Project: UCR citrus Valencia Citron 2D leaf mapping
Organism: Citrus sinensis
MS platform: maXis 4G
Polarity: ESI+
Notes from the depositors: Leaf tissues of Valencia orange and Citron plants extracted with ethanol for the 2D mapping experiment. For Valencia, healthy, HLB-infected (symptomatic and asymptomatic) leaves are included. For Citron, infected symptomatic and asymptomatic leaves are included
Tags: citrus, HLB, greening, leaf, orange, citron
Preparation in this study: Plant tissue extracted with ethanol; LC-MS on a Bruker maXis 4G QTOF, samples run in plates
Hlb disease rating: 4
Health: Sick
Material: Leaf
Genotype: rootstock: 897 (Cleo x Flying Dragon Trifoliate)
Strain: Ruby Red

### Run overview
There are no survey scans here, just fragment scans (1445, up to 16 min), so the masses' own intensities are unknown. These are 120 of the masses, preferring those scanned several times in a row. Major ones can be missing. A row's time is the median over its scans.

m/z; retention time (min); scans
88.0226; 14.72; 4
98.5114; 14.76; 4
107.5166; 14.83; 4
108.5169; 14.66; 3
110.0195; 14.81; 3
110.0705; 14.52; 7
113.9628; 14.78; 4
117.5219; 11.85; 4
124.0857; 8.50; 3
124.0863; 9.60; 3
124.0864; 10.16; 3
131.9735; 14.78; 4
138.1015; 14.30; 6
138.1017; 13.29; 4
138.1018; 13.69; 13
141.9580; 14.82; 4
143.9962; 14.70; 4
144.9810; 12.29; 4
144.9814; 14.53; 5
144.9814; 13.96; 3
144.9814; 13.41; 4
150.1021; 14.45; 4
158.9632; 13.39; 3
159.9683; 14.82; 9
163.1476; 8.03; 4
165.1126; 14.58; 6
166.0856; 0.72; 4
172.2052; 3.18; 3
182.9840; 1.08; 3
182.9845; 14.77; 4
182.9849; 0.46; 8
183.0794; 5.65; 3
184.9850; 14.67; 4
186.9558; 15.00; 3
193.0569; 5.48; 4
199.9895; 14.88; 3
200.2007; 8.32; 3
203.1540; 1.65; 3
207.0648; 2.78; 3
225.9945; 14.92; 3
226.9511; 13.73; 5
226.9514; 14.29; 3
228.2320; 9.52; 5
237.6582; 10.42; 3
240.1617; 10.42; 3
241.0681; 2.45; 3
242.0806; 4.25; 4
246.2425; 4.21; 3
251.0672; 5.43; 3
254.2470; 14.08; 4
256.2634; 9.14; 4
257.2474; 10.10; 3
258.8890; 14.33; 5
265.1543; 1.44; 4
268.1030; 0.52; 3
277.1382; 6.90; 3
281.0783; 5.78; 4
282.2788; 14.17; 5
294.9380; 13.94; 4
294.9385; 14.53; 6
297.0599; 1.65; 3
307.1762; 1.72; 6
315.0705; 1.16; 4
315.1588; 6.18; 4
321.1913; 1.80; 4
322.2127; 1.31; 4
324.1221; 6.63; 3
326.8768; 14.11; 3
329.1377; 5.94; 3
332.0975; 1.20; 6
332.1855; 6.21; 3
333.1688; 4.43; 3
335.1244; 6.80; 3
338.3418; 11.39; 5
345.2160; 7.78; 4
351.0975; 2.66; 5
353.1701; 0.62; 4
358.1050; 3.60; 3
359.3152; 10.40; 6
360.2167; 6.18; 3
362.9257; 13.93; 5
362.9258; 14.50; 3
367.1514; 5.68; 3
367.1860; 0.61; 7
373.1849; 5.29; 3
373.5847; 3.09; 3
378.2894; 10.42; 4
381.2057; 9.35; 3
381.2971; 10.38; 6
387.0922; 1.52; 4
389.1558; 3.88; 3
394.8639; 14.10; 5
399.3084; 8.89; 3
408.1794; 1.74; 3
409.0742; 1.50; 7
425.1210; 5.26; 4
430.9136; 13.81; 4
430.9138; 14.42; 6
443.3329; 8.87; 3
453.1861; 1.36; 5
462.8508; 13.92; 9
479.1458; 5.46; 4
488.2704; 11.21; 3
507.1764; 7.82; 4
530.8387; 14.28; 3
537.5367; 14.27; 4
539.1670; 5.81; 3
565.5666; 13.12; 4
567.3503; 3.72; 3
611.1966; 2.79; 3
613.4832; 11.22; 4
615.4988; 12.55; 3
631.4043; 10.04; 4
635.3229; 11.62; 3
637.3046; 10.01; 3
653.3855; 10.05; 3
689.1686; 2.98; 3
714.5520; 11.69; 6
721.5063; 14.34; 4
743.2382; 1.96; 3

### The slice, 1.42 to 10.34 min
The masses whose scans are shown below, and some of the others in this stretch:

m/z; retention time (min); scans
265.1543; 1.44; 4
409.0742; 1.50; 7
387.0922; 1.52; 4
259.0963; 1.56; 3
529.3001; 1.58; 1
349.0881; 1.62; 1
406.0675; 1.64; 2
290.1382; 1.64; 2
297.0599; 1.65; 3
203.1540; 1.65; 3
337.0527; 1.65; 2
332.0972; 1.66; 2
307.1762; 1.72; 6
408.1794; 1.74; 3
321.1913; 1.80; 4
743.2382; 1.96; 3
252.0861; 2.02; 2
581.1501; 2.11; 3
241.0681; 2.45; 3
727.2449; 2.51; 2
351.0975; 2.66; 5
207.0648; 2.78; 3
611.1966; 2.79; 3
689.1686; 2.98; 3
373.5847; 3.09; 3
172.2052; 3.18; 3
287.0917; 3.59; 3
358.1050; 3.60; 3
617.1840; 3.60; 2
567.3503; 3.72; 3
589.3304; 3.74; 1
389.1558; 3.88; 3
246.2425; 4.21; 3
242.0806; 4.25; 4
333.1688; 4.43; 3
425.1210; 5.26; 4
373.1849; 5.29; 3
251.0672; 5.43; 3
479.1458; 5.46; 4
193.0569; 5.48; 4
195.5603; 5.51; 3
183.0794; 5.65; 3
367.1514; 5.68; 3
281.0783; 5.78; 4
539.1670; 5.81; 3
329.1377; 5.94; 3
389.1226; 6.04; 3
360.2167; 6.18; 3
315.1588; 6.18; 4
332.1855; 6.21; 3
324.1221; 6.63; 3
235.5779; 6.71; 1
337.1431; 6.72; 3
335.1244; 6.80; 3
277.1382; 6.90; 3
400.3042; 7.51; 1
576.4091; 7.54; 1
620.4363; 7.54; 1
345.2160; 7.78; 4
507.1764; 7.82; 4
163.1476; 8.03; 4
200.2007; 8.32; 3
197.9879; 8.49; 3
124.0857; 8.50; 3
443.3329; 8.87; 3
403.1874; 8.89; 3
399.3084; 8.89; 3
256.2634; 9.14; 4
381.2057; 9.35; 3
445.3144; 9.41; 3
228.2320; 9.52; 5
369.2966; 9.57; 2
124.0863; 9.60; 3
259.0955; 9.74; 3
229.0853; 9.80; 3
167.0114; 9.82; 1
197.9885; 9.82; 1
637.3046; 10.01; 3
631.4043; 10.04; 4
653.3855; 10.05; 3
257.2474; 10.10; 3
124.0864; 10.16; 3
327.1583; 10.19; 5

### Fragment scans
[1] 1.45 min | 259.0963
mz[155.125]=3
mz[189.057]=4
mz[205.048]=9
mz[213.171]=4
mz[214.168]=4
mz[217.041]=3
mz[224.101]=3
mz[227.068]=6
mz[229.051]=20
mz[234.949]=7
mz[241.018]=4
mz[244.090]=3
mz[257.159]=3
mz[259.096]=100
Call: The ion is C15H15O4+.

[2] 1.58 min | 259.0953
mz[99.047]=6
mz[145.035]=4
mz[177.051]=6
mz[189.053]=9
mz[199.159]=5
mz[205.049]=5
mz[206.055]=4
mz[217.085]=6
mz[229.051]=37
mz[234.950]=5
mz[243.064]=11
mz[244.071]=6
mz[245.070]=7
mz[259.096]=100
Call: Ion formula probably C15H15O4+. Estimated probability 0.87.
Ranked candidates for C15H14O4 [M+H]+:
- Xanthoxyletin, COc1c2c(cc3oc(=O)ccc13)OC(C)(C)C=C2 0.25
- 5-Methoxyseselin, COc1cc2c(c3oc(=O)ccc13)C=CC(C)(C)O2 0.11
- Alloxanthoxyletin, COc1cc2oc(=O)ccc2c2c1C=CC(C)(C)O2 0.07
- not listed 0.57
Annotated peaks:
- 259.096 precursor
- 243.064 C14H11O4+
- 229.051 C13H9O4+
- 217.085 C13H13O3+
- 205.049 C11H9O4+

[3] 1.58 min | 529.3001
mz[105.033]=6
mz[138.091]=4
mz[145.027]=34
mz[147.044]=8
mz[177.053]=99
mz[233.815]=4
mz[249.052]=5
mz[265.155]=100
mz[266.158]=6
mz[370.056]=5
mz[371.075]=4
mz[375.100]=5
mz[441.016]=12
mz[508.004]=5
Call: Ion formula probably C28H41N4O6+. This ion alone may not settle the call. Estimated probability 0.57.
Annotated peaks:
- 265.155 C14H21N2O3+
- 177.053 C10H9O3+
- 147.044 C9H7O2+
- 145.027 C9H5O2+
- 138.091 C8H12NO+
- 105.033 C7H5O+

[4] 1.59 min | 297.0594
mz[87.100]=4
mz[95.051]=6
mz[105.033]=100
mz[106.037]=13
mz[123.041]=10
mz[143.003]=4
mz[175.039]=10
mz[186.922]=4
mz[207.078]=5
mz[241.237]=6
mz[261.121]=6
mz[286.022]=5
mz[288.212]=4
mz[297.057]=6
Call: Ion formula probably C13H13O8+. This scan alone may not settle the call. Estimated probability 0.69.
Ranked candidates for C13H12O8 [M+H]+:
- 2-(2-benzoyloxy-2-oxoethyl)-2-hydroxybutanedioic acid, O=C(O)CC(O)(CC(=O)OC(=O)c1ccccc1)C(=O)O 0.07
- 2-benzoyloxypropane-1,2,3-tricarboxylic acid, O=C(O)CC(CC(=O)O)(OC(=O)c1ccccc1)C(=O)O 0.05
- not listed 0.88
Annotated peaks:
- 297.057 precursor
- 175.039 C10H7O3+
- 105.033 C7H5O+

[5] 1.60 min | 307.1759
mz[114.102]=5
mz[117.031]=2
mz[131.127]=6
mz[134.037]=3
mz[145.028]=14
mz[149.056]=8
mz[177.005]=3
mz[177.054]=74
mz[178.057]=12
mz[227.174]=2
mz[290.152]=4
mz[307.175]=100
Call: Likely Feruloyl agmatine, COc1cc(C=CC(=O)NCCCCNC(=N)N)ccc1O (C15H22N4O3, [M+H]+). Estimated probability 0.74. Likely class: Cinnamic acids and derivatives.
Ranked candidates for C15H22N4O3 [M+H]+:
- Feruloyl agmatine, COc1cc(C=CC(=O)NCCCCNC(=N)N)ccc1O 0.74
- not listed 0.26
Annotated peaks:
- 307.175 precursor
- 290.152 C15H20N3O3+
- 177.054 C10H9O3+ feruloyl acylium
- 145.028 C9H5O2+
- 114.102 C5H12N3+ (piece *CCCCNC(=N)N)

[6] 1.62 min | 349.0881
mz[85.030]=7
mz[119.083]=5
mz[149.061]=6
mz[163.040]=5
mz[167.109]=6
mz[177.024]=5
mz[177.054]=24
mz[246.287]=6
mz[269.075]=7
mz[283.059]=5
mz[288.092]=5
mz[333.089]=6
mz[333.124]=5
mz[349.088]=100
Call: Ion formula probably C15H18NaO8+. This ion alone may not settle the call.

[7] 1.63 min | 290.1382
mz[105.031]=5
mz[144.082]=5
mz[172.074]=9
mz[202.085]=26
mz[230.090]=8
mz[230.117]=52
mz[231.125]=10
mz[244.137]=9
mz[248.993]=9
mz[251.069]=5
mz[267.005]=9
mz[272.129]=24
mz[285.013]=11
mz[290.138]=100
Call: Ion C16H20NO4+, likely [M+H]+ of C16H19NO4; structure open. Estimated probability 0.82.
Annotated peaks:
- 290.138 precursor
- 272.129 C16H18NO3+
- 230.117 C14H16NO2+
- 202.085 C12H12NO2+
- 172.074 C11H10NO+

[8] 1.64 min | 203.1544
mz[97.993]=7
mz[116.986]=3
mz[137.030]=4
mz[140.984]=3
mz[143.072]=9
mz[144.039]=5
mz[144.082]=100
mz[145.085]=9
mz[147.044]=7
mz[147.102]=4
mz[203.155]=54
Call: Ion C13H19N2+, likely [M+H]+ of C13H18N2; structure open. Estimated probability 0.84. Likely class: Indoles and derivatives. This scan alone may not settle the call.
Annotated peaks:
- 203.155 precursor
- 144.082 C10H10N+

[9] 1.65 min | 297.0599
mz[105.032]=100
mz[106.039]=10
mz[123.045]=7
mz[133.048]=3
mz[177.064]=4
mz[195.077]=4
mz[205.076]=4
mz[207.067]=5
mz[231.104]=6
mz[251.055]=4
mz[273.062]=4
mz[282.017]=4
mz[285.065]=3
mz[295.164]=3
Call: Ion formula probably C13H13O8+. This scan alone may not settle the call. Estimated probability 0.73.
Ranked candidates for C13H12O8 [M+H]+:
- 2-(2-benzoyloxy-2-oxoethyl)-2-hydroxybutanedioic acid, O=C(O)CC(O)(CC(=O)OC(=O)c1ccccc1)C(=O)O 0.07
- 2-benzoyloxypropane-1,2,3-tricarboxylic acid, O=C(O)CC(CC(=O)O)(OC(=O)c1ccccc1)C(=O)O 0.05
- not listed 0.88
Annotated peaks:
- 123.045 C7H7O2+
- 105.032 C7H5O+

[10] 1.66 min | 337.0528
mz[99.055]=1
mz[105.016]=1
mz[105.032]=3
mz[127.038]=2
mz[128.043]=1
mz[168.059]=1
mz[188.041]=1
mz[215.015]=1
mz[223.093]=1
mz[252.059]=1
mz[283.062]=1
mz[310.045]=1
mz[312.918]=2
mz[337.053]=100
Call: The ion is C13H14NaO9+. This ion alone may not settle the call.

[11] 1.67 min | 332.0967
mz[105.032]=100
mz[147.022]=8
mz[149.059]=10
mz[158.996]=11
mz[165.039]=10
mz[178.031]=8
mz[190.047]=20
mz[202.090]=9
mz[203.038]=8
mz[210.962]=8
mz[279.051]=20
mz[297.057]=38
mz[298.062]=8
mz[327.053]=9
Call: Ion C13H18NO9+, likely [M+NH4]+ of C13H14O9; structure open. This scan alone may not settle the call. Estimated probability 0.93.
Ranked candidates for C13H14O9 [M+NH4]+:
- 2-benzoyloxy-3,4,5-trihydroxyhexanedioic acid, O=C(OC(C(=O)O)C(O)C(O)C(O)C(=O)O)c1ccccc1 0.45
- O=C(OC(C(O)C(=O)O)C(O)C(O)C(=O)O)c1ccccc1 (in silico) 0.04
- not listed 0.51
Annotated peaks:
- 279.051 C13H11O7+
- 165.039 C5H9O6+
- 149.059 C9H9O2+
- 105.032 C7H5O+

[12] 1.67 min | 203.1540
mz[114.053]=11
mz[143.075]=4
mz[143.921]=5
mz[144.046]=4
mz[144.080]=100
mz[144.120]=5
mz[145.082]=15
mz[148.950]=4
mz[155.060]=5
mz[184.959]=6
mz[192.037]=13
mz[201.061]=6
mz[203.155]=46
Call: Ion C13H19N2+, likely [M+H]+ of C13H18N2; structure open. Estimated probability 0.84. Likely class: Indoles and derivatives. This scan alone may not settle the call.
Annotated peaks:
- 203.155 precursor
- 144.080 C10H10N+

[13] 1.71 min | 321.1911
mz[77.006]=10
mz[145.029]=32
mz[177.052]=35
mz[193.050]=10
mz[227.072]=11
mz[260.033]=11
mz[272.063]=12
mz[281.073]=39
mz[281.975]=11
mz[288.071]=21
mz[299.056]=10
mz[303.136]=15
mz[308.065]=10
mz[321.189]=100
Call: Ion formula probably C16H25N4O3+. This scan alone may not settle the call.

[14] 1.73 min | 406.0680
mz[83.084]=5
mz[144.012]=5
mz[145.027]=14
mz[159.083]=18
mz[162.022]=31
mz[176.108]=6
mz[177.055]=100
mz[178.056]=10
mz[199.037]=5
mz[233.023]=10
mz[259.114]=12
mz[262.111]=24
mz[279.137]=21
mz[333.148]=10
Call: Formula candidates: C15H15F3N3O5S+, score 0.11.

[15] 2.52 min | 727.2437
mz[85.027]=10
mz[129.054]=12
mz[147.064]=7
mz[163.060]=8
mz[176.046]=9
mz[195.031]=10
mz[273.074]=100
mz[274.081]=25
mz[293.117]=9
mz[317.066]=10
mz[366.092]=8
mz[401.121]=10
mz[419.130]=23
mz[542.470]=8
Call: [M+H]+ of C33H42O18; a weak lead is Naringin 6''-rhamnoside, CC1OC(OCC2OC(Oc3cc(O)c4c(c3)OC(c3ccc(O)cc3)CC4=O)C(OC3OC(C)C(O)C(O)C3O)C(O)C2O)C(O)C(O)C1O or something close to it. Estimated probability 0.51.
Ranked candidates for C33H42O18 [M+H]+:
- Naringin 6''-rhamnoside, CC1OC(OCC2OC(Oc3cc(O)c4c(c3)OC(c3ccc(O)cc3)CC4=O)C(OC3OC(C)C(O)C(O)C3O)C(O)C2O)C(O)C(O)C1O 0.19
- not listed 0.81
Annotated peaks:
- 419.130 C21H23O9+
- 401.121 C21H21O8+
- 317.066 C16H13O7+
- 293.117 C19H17O3+
- 273.074 C15H13O5+
- 163.060 C6H11O5+
- 147.064 C6H11O4+
- 129.054 C6H9O3+
- 85.027 C4H5O2+

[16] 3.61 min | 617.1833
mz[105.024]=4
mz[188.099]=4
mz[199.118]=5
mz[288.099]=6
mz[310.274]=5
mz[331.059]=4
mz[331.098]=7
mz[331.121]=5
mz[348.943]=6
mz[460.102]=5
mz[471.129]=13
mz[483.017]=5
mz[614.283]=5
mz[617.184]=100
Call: Ion formula probably C28H34NaO14+. Estimated probability 0.63.
Annotated peaks:
- 617.184 precursor
- 331.121 C11H23O11+

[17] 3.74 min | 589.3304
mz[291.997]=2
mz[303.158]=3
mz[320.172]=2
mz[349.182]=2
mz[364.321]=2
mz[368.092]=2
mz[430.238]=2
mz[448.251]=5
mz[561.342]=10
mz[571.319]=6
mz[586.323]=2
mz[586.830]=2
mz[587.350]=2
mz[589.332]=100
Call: Ion C27H46N6NaO7+, likely [M+Na]+ of C27H46N6O7; structure open. This ion alone may not settle the call. Estimated probability 0.71.
Annotated peaks:
- 589.332 precursor
- 571.319 C27H44N6NaO6+
- 561.342 C26H46N6NaO6+

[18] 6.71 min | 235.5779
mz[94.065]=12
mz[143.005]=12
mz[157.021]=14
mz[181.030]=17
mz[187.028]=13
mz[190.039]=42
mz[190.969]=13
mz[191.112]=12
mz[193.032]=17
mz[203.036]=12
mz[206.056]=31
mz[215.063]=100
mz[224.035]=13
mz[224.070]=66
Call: Not annotated.

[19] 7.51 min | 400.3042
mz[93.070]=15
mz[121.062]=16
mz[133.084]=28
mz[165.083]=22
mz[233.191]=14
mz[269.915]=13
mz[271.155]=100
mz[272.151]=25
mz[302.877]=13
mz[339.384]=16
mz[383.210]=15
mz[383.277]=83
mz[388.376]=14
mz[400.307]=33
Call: The ion is C22H42NO5+. This scan alone may not settle the call.

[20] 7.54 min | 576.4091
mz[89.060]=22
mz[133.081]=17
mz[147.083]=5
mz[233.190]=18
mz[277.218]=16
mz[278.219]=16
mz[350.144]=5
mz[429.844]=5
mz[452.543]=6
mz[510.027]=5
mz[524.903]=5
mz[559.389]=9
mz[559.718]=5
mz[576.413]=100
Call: The ion is C30H58NO9+. This scan alone may not settle the call.

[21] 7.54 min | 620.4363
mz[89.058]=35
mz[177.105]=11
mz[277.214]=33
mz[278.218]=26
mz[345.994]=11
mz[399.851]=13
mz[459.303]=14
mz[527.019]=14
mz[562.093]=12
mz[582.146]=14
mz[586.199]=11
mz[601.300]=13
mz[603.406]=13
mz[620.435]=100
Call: Ion formula probably C32H62NO10+.

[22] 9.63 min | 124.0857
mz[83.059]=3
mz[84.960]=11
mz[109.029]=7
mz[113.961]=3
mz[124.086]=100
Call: The ion is C6H10N3+. This scan alone may not settle the call.

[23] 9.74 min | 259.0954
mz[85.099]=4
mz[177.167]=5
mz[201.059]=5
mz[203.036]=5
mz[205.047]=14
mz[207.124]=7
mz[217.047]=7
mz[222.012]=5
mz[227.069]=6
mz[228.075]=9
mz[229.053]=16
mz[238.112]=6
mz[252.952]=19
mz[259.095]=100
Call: The ion is C15H15O4+. This scan alone may not settle the call.

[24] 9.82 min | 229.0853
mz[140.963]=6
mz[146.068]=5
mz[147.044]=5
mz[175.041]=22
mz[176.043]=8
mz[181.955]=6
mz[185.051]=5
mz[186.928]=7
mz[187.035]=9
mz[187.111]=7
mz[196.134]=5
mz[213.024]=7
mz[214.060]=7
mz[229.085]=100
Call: Ion formula probably C14H13O3+.

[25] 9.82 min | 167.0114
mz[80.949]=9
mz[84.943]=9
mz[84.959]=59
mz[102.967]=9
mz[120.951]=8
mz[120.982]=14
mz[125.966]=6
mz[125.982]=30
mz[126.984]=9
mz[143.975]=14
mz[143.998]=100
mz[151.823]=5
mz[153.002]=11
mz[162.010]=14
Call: Reads as inorganic or metal-containing ion. Estimated probability 0.80.

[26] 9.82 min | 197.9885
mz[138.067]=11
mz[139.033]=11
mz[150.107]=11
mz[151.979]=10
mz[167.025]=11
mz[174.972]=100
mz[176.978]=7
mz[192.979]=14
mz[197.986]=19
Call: Reads as inorganic or metal-containing ion. Estimated probability 0.80.

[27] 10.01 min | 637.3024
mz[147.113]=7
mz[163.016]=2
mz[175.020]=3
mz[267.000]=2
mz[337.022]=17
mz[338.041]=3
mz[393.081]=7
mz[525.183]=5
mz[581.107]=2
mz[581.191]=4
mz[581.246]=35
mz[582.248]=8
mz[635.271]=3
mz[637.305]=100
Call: Ion formula probably C23H46N6NaO13+. Estimated probability 0.69.
Ranked candidates for C23H46N6O13 [M+Na]+:
- Neomycin, NCC1OC(OC2C(CO)OC(OC3C(O)C(N)CC(N)C3OC3OC(CN)C(O)C(O)C3N)C2O)C(N)C(O)C1O 0.25
- not listed 0.75

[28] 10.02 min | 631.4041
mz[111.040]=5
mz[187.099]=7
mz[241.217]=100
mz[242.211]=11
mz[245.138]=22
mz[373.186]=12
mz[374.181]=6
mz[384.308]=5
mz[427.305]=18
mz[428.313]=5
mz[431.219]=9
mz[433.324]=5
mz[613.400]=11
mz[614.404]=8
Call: Ion C33H59O11+, likely [M+H]+ of C33H58O11; structure open. This ion alone may not settle the call. Estimated probability 0.77.
Annotated peaks:
- 613.400 C33H57O10+
- 427.305 C24H43O6+
- 373.186 C18H29O8+
- 245.138 C12H21O5+
- 241.217 C15H29O2+

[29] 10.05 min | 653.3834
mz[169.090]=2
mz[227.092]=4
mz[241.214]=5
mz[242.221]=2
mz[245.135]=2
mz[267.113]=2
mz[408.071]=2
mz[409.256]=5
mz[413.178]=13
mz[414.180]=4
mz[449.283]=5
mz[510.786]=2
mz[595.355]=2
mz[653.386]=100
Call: Comes out with scan 28, and the two masses fit one molecule, C33H58O11, as [M+H]+ there and [M+Na]+ here. The ion is then C33H58NaO11+.
Annotated peaks:
- 653.386 precursor
- 449.283 C24H42NaO6+
- 245.135 C10H22NaO5+
- 241.214 C15H29O2+
- 227.092 C11H15O5+

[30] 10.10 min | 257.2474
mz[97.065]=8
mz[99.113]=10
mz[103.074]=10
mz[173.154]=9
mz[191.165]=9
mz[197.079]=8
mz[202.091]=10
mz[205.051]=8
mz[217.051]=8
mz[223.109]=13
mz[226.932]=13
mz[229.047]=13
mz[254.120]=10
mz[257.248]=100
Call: Ion formula probably C16H33O2+.

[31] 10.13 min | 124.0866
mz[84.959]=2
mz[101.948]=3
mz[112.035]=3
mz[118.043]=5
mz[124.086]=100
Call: Ion formula probably C6H10N3+. This scan alone may not settle the call.

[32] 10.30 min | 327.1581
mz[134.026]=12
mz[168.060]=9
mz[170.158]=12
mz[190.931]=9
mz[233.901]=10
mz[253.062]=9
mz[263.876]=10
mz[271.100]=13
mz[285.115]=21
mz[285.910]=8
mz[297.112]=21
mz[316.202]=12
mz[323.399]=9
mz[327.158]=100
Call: The ion is C20H23O4+. This scan alone may not settle the call.

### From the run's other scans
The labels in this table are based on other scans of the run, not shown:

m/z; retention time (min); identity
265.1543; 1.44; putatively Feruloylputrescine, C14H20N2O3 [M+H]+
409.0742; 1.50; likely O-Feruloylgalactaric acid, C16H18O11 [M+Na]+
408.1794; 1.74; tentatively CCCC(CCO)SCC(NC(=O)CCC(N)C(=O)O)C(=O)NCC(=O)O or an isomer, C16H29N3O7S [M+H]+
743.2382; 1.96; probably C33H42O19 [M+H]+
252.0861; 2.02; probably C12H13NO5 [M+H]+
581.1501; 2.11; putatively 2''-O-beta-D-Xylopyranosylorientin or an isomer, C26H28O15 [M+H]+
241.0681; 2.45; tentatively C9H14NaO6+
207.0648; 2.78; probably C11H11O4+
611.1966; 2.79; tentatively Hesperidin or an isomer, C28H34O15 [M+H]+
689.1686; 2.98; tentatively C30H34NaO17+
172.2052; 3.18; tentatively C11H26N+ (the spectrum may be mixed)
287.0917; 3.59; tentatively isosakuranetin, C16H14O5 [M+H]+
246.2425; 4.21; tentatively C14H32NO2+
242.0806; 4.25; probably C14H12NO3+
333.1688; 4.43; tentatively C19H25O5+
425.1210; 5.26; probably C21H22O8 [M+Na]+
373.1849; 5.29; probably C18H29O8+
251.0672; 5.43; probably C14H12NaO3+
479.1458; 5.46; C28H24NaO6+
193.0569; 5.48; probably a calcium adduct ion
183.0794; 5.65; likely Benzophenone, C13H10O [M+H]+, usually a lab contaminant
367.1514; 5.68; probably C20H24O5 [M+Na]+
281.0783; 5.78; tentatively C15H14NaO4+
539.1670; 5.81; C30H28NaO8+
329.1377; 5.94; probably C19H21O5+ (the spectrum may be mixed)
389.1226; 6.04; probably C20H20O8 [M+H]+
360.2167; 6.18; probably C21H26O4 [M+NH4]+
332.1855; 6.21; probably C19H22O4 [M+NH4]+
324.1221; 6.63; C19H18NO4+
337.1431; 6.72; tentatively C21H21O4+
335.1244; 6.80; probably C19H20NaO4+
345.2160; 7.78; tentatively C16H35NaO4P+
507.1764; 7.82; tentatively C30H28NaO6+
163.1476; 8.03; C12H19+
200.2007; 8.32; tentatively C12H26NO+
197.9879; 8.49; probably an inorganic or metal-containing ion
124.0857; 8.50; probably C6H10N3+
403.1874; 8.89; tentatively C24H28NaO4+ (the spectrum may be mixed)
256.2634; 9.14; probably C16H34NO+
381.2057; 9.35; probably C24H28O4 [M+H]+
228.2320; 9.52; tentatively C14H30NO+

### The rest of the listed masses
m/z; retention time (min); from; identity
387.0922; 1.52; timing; probably [M+H]+ of the molecule that gives 409.0742 (likely O-Feruloylgalactaric acid)
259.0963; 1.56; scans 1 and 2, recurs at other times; probably C15H15O4+ (perhaps background, or a peak's tail)
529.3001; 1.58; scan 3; tentatively C28H41N4O6+
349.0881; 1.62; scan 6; tentatively C15H18NaO8+
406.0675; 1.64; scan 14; unknown
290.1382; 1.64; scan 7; probably C16H19NO4 [M+H]+
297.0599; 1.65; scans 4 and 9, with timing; probably [M+H-H2O]+ of the molecule that gives 332.0972 (C13H14O9)
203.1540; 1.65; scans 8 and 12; probably C13H18N2 [M+H]+
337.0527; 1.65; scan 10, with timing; probably [M+Na]+ of the molecule that gives 332.0972 (C13H14O9)
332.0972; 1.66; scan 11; probably C13H14O9 [M+NH4]+
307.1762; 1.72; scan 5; likely Feruloyl agmatine, C15H22N4O3 [M+H]+
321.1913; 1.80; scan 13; tentatively C16H25N4O3+
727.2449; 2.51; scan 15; tentatively Naringin 6''-rhamnoside or an isomer, C33H42O18 [M+H]+
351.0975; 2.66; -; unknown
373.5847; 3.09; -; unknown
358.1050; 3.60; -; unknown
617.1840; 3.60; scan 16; tentatively C28H34NaO14+
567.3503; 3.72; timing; probably [M+H]+ of the molecule that gives 589.3304 (C27H46N6O7)
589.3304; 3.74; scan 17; probably C27H46N6O7 [M+Na]+
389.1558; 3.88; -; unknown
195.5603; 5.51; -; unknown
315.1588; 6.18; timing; probably [M+H]+ of the molecule that gives 332.1855 (C19H22O4)
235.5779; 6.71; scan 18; unknown
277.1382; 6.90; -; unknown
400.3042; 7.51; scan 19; probably C22H42NO5+
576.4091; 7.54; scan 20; probably C30H58NO9+
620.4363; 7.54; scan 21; tentatively C32H62NO10+
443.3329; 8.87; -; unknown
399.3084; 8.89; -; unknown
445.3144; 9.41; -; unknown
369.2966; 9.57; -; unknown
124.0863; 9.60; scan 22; probably C6H10N3+
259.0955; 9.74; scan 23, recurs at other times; probably C15H15O4+ (perhaps background, or a peak's tail)
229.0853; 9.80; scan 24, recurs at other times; tentatively C14H13O3+ (perhaps background, or a peak's tail)
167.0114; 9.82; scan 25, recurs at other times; probably an inorganic or metal-containing ion (perhaps background, or a peak's tail)
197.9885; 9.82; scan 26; probably an inorganic or metal-containing ion
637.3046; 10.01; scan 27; tentatively C23H46N6NaO13+
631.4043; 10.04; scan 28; probably C33H58O11 [M+H]+
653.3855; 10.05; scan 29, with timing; probably [M+Na]+ of the molecule that gives 631.4043 (C33H58O11)
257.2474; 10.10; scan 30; tentatively C16H33O2+
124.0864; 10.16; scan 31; tentatively C6H10N3+
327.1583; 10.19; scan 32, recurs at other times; probably C20H23O4+ (perhaps background, or a peak's tail)

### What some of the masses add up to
- At 1.50 min, 2 masses probably come from one molecule, likely O-Feruloylgalactaric acid (C16H18O11): 409.0742 [M+Na]+ and 387.0922 [M+H]+.
- At 1.66 min, 3 masses probably come from one molecule, C13H14O9: 332.0972 [M+NH4]+, 337.0527 [M+Na]+ and 297.0599 [M+H-H2O]+.
- At 3.74 min, 2 masses probably come from one molecule, C27H46N6O7: 589.3304 [M+Na]+ and 567.3503 [M+H]+.
- At 6.21 min, 2 masses probably come from one molecule, C19H22O4: 332.1855 [M+NH4]+ and 315.1588 [M+H]+.
- At 10.04 min, 2 masses probably come from one molecule, C33H58O11: 631.4043 [M+H]+ and 653.3855 [M+Na]+.